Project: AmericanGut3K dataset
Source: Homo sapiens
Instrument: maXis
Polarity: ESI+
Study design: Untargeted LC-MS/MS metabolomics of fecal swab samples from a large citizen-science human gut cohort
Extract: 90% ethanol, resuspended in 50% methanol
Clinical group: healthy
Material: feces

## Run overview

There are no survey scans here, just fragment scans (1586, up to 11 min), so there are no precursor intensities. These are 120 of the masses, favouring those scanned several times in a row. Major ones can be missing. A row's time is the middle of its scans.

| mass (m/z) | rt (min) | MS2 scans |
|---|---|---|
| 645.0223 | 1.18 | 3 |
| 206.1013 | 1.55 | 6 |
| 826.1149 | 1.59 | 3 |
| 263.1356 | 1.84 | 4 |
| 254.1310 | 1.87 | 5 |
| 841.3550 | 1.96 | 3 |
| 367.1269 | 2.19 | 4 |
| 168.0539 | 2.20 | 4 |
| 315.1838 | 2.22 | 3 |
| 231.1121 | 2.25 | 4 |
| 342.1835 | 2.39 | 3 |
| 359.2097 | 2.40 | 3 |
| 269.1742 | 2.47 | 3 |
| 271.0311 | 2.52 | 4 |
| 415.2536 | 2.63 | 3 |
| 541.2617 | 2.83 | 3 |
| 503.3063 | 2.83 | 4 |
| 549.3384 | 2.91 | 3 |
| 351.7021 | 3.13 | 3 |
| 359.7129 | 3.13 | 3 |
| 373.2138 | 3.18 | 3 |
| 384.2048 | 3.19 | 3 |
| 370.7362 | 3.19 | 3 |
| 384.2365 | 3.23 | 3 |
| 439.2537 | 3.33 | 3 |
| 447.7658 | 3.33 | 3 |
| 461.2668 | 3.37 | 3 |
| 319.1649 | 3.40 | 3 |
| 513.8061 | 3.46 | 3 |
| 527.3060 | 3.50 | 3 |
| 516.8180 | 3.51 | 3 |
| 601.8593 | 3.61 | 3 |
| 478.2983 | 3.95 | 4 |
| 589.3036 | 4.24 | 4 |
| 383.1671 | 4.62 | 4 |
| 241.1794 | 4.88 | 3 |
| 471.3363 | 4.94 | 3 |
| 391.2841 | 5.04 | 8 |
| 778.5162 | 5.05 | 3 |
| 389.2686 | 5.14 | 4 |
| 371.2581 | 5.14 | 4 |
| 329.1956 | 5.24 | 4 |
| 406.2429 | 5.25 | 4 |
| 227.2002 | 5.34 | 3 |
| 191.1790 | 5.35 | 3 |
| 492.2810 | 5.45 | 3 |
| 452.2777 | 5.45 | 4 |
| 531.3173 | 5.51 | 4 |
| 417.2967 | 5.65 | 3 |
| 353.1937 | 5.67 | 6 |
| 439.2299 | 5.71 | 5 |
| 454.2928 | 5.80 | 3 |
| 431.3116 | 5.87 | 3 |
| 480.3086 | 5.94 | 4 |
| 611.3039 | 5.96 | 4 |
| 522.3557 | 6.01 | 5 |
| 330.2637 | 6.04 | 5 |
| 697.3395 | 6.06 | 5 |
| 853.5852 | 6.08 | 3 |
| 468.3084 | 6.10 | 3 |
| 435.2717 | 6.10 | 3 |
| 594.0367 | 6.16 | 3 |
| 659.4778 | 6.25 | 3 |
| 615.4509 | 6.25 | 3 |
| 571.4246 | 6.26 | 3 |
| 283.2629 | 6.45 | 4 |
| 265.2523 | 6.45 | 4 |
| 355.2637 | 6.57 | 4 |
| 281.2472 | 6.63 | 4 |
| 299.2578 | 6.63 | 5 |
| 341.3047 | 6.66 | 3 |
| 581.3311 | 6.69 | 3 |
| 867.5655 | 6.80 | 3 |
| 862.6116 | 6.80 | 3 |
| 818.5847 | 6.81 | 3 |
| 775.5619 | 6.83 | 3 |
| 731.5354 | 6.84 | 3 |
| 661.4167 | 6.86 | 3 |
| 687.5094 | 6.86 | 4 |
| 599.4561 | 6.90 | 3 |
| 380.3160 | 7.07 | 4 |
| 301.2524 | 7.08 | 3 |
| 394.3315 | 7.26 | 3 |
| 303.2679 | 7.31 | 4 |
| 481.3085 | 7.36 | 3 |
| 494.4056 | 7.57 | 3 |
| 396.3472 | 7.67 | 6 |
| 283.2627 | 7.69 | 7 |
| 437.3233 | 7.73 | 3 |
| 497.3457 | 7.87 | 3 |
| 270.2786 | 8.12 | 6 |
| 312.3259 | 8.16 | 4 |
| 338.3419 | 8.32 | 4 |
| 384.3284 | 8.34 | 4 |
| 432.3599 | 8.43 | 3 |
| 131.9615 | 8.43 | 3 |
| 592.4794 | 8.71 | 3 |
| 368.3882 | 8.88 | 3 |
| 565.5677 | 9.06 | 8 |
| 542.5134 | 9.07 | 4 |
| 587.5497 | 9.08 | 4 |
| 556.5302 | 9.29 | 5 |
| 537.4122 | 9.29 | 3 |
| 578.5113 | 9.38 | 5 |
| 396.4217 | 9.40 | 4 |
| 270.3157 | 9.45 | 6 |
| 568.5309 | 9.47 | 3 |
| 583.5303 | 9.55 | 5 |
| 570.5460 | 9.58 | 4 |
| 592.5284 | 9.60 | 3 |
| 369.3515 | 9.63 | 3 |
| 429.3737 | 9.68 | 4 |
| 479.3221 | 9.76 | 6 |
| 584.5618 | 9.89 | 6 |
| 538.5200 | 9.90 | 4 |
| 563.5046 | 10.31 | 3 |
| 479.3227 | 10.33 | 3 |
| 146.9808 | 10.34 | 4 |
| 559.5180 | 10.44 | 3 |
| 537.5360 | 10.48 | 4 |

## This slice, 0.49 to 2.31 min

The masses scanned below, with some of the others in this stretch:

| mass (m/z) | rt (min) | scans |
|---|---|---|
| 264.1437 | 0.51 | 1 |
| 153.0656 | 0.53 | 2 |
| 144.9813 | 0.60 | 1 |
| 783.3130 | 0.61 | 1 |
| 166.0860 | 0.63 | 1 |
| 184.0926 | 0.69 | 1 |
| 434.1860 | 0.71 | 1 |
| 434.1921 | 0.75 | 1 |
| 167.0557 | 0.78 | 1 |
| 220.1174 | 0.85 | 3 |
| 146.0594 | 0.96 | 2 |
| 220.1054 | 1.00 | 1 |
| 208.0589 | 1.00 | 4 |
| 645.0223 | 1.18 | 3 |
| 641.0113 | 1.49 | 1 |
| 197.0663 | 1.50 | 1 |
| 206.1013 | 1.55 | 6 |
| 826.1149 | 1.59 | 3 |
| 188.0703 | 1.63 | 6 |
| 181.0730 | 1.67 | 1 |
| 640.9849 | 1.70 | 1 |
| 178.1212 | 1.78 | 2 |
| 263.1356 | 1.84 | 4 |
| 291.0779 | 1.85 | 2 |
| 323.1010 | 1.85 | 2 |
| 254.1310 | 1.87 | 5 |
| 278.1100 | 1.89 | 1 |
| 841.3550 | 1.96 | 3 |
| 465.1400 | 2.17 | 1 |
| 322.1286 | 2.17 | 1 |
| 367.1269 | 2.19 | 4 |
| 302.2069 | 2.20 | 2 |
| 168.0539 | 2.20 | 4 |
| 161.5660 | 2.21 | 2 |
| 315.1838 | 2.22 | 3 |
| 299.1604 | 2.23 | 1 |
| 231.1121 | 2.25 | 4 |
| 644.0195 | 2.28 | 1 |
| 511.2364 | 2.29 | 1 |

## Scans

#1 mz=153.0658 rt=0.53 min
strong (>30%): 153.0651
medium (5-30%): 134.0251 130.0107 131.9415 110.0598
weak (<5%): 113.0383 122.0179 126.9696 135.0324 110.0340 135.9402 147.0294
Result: Ion C7H9N2O2+, likely [M+H]+ of C7H8N2O2; structure open.

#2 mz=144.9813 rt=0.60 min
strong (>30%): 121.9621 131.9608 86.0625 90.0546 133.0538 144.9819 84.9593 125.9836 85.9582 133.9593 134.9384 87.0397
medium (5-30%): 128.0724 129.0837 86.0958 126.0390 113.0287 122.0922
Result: Likely inorganic or metal-containing ion. This scan alone may not settle the call. Confidence 0.54.

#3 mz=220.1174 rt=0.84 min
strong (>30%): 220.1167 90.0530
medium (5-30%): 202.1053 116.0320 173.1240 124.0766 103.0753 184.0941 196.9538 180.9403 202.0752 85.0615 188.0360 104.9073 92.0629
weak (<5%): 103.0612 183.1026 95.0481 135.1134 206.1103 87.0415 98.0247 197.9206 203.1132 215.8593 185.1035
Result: Composition C9H18NO5+; not identified further. This scan alone may not settle the call.

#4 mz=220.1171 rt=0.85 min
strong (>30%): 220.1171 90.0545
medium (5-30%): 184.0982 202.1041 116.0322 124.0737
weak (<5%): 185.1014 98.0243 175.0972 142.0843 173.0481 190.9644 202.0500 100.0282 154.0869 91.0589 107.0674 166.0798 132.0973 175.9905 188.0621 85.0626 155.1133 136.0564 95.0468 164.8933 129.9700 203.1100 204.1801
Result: Composition C9H18NO5+; not identified further. This scan alone may not settle the call.

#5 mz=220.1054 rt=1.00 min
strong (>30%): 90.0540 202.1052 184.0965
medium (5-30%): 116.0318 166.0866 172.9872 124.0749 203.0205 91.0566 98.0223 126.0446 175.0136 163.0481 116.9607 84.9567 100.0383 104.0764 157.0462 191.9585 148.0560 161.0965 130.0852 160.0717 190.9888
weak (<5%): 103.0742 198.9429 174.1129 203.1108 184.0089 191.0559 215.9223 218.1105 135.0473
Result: Fragments with one fitting formula: 130.0852 C6H12NO2+, 124.0749 C7H10NO+, 100.0383 C4H6NO2+, 90.0540 C3H8NO2+.

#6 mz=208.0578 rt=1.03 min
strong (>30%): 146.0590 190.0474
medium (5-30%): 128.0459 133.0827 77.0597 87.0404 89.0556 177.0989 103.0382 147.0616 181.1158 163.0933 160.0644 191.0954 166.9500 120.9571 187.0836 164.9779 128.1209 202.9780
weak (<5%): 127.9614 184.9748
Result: Mass differences fit H2O to 190.0474. Fragments with one fitting formula: 103.0382 C4H7O3+, 77.0597 C3H9O2+.

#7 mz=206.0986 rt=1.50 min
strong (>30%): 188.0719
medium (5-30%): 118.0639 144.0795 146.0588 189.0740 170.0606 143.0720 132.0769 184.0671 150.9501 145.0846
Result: Fragments with one fitting formula: 144.0795 C10H10N+, 118.0639 C8H8N+.

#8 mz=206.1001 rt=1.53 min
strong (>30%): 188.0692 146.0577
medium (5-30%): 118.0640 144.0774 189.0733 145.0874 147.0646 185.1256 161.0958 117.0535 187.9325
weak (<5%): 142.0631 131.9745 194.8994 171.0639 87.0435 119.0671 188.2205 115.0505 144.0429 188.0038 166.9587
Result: Fragments with one fitting formula: 147.0646 C6H11O4+, 118.0640 C8H8N+, 117.0535 C5H9O3+.

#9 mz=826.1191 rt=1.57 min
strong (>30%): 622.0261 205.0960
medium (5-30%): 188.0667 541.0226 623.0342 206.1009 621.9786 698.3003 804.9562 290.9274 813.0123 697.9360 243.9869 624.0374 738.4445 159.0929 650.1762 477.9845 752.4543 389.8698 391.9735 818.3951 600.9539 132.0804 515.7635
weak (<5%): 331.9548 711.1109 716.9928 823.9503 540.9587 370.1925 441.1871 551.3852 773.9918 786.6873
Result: Mass differences fit C8H13NO5 to 623.0342. Fragments with one fitting formula: 132.0804 C9H10N+.

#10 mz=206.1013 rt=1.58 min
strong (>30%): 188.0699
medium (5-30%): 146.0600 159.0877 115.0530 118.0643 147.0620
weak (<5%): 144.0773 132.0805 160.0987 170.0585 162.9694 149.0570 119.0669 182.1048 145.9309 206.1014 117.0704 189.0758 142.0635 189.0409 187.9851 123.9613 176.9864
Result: Unknown.

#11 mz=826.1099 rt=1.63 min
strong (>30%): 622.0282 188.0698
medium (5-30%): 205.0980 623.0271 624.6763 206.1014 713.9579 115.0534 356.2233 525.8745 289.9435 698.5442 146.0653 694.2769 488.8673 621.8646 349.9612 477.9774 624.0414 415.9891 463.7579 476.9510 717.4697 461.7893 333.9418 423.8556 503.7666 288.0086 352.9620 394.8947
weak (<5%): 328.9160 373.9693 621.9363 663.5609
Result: Mass differences fit C8H13NO5 to 623.0271. Fragments with one fitting formula: 115.0534 C9H7+.

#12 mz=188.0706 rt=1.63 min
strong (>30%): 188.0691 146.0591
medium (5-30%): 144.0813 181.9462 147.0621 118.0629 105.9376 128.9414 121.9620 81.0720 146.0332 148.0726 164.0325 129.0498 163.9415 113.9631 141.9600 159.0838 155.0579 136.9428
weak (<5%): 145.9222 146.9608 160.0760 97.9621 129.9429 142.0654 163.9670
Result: Composition C11H10NO2+; not identified further.

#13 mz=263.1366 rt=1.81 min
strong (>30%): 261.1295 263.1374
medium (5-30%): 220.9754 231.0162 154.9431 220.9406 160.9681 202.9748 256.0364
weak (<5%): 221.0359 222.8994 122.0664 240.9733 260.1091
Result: Best ion formula, uncertain: C12H20N2NaO3+. This ion alone may not settle the call.

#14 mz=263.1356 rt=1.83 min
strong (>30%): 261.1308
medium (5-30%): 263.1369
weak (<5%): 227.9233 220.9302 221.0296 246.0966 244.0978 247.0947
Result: Best ion formula, uncertain: C12H20N2NaO3+. This ion alone may not settle the call.

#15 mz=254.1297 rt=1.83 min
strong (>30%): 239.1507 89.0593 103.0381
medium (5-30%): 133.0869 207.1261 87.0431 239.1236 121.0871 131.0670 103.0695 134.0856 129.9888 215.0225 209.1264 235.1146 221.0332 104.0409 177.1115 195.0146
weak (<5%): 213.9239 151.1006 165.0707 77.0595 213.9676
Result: No confident match or formula.

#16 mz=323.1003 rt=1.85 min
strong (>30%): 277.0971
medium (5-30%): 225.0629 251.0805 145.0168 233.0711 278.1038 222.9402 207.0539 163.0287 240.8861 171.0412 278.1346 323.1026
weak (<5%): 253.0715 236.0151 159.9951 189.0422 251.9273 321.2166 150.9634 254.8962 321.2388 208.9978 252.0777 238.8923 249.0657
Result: Likely metal adduct ion. Confidence 0.51.

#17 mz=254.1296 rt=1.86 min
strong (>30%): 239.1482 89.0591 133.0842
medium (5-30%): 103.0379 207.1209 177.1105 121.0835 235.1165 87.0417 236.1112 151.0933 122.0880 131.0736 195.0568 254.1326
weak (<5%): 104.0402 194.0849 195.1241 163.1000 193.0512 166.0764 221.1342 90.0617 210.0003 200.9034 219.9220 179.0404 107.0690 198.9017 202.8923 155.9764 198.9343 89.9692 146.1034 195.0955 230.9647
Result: Not annotated.

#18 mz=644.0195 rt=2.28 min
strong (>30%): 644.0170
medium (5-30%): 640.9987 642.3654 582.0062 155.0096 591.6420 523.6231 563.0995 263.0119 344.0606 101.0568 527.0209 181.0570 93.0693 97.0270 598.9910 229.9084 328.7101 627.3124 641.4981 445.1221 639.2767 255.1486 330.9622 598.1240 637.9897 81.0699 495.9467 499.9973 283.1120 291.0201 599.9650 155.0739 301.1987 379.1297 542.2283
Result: Fragments with one fitting formula: 93.0693 C7H9+, 81.0699 C6H9+.

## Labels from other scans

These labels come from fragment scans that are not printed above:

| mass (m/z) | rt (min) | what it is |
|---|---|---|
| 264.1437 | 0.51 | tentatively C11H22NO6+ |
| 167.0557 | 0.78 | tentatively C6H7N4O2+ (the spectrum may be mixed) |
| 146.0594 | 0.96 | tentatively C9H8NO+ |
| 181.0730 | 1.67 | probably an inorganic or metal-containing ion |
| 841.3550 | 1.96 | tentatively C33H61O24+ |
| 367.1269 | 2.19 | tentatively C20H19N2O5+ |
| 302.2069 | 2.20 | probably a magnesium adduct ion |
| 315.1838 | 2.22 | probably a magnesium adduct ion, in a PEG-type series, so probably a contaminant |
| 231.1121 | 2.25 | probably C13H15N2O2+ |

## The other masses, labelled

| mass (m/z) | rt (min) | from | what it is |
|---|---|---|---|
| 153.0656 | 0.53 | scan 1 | probably C7H8N2O2 [M+H]+ |
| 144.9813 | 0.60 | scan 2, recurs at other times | probably an inorganic or metal-containing ion (perhaps background, or a peak's tail) |
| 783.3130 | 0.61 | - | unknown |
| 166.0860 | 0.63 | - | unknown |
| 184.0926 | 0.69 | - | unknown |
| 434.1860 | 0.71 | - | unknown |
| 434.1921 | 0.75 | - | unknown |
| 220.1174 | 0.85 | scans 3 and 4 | probably C9H18NO5+ |
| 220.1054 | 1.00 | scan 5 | unknown |
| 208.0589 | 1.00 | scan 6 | unknown |
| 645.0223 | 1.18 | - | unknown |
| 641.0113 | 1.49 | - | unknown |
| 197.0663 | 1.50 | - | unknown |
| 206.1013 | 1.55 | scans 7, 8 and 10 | unknown |
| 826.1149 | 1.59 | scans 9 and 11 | unknown |
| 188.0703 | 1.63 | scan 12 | probably C11H10NO2+ |
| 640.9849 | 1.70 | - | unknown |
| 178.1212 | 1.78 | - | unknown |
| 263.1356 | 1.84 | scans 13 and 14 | tentatively C12H20N2NaO3+ |
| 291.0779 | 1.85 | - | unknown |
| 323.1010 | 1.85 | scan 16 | probably a metal adduct ion |
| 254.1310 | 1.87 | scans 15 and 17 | unknown |
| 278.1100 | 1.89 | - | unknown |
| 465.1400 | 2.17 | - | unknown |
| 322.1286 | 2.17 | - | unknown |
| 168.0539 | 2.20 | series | likely an ethoxylated polymer, one of a series 44.026 Da apart in neutral mass |
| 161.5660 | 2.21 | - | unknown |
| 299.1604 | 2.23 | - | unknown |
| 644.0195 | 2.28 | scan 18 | unknown |
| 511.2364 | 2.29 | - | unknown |